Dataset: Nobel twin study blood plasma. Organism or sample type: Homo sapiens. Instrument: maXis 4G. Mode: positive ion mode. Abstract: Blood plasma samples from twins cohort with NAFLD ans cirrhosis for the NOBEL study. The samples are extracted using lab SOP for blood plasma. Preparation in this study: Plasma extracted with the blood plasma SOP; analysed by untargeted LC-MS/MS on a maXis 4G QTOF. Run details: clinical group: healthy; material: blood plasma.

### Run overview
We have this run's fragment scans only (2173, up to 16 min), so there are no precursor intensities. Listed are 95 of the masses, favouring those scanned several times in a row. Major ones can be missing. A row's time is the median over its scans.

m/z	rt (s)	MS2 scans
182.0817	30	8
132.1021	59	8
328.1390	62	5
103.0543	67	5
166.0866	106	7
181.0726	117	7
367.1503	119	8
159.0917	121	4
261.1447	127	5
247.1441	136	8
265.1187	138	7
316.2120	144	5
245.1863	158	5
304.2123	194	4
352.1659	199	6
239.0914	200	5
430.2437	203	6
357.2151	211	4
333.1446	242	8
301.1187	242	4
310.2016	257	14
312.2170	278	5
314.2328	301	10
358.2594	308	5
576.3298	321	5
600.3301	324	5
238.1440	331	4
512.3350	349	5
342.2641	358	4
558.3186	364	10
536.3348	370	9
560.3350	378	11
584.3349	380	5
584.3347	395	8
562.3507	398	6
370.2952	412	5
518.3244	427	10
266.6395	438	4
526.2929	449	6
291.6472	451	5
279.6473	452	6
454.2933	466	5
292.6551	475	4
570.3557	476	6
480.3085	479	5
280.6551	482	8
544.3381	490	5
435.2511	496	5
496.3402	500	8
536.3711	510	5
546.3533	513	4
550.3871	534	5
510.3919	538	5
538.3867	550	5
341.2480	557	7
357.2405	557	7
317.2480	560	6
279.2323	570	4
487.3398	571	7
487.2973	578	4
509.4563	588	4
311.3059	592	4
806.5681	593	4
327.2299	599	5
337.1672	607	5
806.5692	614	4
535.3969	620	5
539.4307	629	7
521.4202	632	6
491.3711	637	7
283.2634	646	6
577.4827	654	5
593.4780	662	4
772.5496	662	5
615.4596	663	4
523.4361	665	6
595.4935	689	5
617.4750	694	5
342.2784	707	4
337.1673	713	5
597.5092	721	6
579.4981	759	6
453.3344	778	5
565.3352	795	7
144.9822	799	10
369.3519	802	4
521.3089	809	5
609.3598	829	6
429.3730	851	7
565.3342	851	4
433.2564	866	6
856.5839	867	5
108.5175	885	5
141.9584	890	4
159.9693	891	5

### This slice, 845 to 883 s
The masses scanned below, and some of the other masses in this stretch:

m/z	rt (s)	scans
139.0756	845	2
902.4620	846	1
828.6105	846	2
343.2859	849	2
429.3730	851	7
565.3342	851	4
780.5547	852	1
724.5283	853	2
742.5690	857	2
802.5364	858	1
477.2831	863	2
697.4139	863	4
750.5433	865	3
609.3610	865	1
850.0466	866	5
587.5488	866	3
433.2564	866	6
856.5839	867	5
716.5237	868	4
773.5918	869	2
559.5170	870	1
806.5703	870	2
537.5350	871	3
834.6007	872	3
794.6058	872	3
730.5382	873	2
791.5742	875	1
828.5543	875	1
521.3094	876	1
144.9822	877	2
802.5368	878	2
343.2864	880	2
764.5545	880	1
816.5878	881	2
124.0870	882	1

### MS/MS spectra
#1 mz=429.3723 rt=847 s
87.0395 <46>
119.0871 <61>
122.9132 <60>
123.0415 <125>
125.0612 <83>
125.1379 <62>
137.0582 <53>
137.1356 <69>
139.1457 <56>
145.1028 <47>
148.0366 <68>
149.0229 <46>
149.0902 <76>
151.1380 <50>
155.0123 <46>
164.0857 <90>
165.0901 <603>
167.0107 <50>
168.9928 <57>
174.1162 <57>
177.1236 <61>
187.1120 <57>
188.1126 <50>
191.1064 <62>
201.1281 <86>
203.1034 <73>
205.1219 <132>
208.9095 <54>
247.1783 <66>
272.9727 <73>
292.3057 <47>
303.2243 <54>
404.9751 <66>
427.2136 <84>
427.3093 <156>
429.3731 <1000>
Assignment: Best ion formula, uncertain: C29H49O2+.

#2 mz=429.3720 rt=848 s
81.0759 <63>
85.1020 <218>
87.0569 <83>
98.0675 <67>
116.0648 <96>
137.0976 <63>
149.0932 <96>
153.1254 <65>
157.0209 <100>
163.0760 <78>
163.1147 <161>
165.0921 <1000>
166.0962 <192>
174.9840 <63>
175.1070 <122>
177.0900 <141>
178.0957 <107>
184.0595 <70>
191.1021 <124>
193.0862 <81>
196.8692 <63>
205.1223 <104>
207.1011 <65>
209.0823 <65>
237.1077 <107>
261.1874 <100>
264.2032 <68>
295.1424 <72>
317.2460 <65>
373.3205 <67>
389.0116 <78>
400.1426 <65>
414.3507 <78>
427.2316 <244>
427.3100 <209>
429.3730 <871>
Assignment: Ion formula C29H49O2+; adduct and structure open.

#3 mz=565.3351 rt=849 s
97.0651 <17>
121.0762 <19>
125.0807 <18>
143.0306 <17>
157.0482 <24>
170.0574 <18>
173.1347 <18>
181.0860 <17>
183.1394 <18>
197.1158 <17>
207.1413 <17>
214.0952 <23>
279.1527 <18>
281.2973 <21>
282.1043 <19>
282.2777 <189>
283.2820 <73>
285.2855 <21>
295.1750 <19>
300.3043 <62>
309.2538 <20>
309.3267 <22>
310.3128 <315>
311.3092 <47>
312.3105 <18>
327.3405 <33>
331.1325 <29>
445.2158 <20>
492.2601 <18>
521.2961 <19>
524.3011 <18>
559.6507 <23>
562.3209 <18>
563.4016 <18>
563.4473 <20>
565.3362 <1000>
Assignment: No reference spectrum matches. No confident formula. Small ions: 121.0762 C7H9N2+, 97.0651 C6H9O+.

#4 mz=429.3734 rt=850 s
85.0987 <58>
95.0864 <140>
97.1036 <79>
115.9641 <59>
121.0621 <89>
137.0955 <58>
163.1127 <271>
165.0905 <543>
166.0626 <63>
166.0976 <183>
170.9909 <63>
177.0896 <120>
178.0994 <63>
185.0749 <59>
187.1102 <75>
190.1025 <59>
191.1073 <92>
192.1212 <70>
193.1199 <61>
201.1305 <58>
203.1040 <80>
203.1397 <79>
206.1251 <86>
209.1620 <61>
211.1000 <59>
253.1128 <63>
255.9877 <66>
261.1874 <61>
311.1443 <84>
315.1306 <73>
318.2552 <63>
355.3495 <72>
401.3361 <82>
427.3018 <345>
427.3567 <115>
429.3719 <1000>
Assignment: Best ion formula, uncertain: C29H49O2+.

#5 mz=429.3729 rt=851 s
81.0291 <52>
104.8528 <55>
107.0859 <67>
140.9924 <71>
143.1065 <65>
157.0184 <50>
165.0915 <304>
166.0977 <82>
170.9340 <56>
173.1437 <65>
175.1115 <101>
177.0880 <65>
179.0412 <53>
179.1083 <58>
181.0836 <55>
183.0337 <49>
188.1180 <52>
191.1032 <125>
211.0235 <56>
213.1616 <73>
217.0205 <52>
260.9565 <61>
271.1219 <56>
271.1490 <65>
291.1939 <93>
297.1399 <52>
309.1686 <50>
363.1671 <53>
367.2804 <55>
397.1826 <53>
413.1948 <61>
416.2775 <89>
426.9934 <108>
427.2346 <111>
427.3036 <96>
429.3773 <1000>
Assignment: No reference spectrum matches. No confident formula. Small ions: 165.0915 C10H13O2+, 143.1065 C8H15O2+, 107.0859 C8H11+.

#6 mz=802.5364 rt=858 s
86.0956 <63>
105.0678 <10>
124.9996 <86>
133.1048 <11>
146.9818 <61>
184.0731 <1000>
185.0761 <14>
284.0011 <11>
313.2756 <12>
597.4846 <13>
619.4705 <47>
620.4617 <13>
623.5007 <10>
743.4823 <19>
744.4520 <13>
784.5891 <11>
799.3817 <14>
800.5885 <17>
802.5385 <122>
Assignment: Best ion formula, uncertain: C44H78NNaO8P+. Class: Glycerophospholipids.
Fragment ions:
802.5385 = C44H78NNaO8P+ precursor
146.9818 = C2H5NaO4P+
86.0956 = C5H12N+

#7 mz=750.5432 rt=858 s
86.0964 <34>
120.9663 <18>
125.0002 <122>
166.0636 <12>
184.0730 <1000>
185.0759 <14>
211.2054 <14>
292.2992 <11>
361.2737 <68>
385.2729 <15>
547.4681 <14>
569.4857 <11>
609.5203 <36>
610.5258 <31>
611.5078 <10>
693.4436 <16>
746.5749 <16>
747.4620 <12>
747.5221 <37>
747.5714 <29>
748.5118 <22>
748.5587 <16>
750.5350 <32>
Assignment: Ion C43H77NO7P+, likely [M+H]+ of C43H76NO7P; structure open. Class: Glycerophospholipids.
Fragment ions:
750.5350 = C43H77NO7P+ precursor
361.2737 = C23H37O3+
184.0730 = C5H15NO4P+
125.0002 = C2H6O4P+

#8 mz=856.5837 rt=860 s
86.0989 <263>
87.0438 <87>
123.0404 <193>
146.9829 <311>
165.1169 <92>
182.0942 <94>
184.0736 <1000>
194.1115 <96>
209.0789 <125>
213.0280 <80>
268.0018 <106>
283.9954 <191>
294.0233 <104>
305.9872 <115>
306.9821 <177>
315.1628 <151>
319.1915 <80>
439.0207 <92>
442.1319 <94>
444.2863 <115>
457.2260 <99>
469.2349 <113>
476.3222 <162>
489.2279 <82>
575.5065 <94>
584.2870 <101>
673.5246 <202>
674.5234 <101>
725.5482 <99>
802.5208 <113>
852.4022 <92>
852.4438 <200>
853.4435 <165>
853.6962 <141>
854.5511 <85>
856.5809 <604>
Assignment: Best ion formula, uncertain: C50H83NO8P+. A better scan would help confirm this.

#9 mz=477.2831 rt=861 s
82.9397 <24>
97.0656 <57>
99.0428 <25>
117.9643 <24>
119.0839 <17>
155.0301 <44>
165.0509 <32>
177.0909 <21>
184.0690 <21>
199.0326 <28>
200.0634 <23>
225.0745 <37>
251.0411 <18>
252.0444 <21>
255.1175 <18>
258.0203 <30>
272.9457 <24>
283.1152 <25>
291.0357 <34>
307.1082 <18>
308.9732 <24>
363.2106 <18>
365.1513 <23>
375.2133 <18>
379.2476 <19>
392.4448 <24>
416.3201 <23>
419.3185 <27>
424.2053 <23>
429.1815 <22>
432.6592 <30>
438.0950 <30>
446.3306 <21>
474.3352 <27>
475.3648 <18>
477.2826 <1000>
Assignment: Best ion formula, uncertain: C25H42NaO7+.

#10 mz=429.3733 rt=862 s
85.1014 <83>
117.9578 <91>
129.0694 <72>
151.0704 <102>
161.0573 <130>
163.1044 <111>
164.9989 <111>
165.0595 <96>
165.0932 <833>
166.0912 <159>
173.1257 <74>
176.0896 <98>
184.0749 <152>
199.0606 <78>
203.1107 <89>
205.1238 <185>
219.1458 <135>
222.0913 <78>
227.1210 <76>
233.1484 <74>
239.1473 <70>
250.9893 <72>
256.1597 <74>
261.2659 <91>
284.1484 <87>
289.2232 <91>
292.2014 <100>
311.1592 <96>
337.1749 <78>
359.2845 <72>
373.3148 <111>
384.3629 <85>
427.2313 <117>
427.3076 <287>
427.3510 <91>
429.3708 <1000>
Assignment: Best ion formula, uncertain: C29H49O2+. A better scan would help confirm this. Some main peaks are unassigned, so the spectrum may be mixed.

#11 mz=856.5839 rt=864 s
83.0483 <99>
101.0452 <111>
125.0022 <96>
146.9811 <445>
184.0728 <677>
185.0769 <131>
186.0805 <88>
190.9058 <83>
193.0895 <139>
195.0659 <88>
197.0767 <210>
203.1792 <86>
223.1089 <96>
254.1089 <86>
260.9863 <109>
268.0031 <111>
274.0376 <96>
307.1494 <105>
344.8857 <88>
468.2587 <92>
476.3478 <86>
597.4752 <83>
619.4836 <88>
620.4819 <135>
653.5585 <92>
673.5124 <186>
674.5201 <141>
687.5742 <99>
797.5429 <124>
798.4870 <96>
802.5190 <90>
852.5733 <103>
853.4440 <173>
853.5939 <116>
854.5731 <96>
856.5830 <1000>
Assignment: Probably PC 42:9, C50H82NO8P, as [M+H]+.

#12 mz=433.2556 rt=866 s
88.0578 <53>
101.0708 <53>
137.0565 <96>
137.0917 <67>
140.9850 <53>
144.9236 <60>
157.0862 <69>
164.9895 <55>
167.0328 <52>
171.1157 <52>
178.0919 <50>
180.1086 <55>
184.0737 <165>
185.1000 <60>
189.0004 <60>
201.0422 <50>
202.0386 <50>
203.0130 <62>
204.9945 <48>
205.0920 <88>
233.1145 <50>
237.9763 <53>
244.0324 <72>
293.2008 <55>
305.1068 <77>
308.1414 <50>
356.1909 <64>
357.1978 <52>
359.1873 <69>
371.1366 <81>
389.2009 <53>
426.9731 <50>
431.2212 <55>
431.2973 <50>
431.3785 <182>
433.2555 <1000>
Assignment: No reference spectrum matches. No confident formula. Small ions: 157.0862 C8H13O3+, 101.0708 C4H9N2O+.

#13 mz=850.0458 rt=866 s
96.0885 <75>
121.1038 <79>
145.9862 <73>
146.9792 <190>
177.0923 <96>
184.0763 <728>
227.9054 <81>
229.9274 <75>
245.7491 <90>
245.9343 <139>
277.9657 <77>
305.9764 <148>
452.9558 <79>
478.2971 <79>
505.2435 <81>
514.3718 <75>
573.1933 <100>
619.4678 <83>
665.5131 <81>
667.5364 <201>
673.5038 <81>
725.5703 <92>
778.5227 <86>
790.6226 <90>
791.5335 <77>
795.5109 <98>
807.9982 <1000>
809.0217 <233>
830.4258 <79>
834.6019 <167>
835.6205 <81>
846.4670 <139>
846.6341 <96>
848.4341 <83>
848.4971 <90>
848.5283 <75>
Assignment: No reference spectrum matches. No confident formula. Losses from the precursor: C3H6 to 807.9982.

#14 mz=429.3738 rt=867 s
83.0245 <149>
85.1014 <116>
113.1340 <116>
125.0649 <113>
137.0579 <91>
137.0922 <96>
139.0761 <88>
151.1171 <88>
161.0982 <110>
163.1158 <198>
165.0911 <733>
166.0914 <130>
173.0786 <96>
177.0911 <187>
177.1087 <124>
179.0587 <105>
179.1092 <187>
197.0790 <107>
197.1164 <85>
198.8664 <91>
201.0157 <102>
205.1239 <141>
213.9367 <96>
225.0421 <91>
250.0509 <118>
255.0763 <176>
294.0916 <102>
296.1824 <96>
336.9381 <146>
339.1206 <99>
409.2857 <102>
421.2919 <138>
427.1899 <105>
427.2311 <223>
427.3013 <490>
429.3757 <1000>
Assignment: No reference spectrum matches. No confident formula. Small ions: 85.1014 C6H13+, 83.0245 C3H3N2O+.

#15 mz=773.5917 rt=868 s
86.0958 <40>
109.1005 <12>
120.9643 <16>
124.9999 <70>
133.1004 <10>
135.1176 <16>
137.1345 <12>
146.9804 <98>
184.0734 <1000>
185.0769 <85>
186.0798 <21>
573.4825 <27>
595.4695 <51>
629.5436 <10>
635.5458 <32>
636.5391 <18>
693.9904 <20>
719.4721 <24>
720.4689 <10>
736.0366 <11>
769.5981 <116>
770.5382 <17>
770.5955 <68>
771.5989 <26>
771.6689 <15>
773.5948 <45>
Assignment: Best ion formula, uncertain: C43H83NO8P+.

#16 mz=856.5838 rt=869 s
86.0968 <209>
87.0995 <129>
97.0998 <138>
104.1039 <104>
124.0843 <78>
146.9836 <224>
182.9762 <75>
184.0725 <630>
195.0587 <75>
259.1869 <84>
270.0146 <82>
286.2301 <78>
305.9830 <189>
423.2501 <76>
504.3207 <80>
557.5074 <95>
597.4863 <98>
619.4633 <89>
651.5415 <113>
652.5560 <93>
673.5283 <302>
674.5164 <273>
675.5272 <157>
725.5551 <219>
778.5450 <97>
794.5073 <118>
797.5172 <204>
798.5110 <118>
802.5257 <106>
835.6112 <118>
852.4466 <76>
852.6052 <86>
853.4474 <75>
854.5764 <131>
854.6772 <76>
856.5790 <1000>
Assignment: Best ion formula, uncertain: C48H84NNaO8P+. A better scan would help confirm this.
Fragment ions:
856.5790 = C48H84NNaO8P+ precursor
778.5450 = C43H80NaO8P+•
673.5283 = C40H75NaO4P+
504.3207 = C27H48NNaO4P+
270.0146 = C8H10NNaO6P+
146.9836 = C4H4O4P+
86.0968 = C5H12N+

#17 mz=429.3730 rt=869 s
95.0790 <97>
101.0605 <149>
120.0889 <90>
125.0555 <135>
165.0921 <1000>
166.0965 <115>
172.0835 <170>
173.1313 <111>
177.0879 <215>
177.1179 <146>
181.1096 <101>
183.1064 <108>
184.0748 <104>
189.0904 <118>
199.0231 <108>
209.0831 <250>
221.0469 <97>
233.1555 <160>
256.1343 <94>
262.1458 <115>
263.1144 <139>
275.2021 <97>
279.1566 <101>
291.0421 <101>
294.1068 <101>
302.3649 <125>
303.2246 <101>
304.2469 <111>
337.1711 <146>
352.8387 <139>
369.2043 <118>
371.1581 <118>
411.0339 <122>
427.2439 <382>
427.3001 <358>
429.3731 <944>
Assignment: Best ion formula, uncertain: C29H49O2+. A better scan would help confirm this. Some main peaks are unassigned, so the spectrum may be mixed.

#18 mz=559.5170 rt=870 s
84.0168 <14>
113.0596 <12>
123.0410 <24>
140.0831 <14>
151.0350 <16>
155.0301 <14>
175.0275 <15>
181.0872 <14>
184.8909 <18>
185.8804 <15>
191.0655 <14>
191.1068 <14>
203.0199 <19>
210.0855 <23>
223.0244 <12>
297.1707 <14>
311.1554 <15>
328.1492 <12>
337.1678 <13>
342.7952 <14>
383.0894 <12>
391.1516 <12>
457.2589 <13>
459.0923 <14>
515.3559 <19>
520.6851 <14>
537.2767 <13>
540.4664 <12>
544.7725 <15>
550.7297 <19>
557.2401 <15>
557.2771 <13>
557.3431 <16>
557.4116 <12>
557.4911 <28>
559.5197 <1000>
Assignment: Ion formula C34H68N2NaO2+; adduct and structure open. This ion alone may not settle the call.

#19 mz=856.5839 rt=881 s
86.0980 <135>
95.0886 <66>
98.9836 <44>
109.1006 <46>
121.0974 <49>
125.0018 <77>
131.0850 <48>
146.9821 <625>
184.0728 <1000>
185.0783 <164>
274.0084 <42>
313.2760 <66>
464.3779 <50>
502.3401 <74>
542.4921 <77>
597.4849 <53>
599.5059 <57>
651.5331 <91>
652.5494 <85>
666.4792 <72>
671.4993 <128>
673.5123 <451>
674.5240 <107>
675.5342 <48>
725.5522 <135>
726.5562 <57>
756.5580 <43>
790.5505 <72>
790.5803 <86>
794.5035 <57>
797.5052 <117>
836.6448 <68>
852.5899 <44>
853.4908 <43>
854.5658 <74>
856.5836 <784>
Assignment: Best ion formula, uncertain: C50H83NO8P+.
Fragment ions:
856.5836 = C50H83NO8P+ precursor
756.5580 = C49H74NO5+
725.5522 = C49H73O4+
671.4993 = C38H72O7P+
597.4849 = C32H70O7P+
542.4921 = C36H64NO2+
184.0728 = C5H15NO4P+
131.0850 = C10H11+
109.1006 = C8H13+
98.9836 = H4O4P+

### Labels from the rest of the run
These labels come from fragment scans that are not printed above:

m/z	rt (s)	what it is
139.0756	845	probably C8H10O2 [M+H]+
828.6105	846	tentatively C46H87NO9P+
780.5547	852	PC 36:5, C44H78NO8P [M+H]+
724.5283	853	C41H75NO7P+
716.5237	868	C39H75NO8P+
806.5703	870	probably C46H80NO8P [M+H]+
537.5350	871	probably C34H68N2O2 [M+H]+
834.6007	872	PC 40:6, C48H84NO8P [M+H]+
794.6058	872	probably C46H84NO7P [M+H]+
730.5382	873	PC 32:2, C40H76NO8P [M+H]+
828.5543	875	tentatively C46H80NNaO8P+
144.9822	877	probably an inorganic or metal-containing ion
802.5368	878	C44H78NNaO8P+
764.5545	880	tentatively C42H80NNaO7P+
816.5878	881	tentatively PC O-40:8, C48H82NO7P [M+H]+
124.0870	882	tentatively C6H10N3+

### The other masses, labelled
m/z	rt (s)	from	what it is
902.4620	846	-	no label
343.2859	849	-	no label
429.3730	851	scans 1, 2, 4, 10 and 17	tentatively C29H49O2+
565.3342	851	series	likely an ethoxylated polymer, in a series with steps of C2H4O
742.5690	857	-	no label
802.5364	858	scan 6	tentatively C44H78NNaO8P+
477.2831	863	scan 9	tentatively C25H42NaO7+, in a PEG-type series, so probably a contaminant
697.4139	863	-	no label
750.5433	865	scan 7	probably C43H76NO7P [M+H]+
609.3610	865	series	likely an ethoxylated polymer, in a series with steps of C2H4O
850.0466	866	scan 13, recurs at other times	no label (perhaps background, or a peak's tail)
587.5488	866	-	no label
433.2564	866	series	likely an ethoxylated polymer, in a series with steps of C2H4O
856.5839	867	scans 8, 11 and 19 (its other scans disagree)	likely PC 42:9, C50H82NO8P [M+H]+
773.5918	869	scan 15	perhaps an isotope peak of C43H83NO8P+
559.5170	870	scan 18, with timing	probably [M+Na]+ of the molecule that gives 537.5350 (C34H68N2O2)
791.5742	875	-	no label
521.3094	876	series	likely an ethoxylated polymer, in a series with steps of C2H4O
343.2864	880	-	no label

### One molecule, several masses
- At 871 s, 2 masses probably come from one molecule, C34H68N2O2: 537.5350 [M+H]+ and 559.5170 [M+Na]+.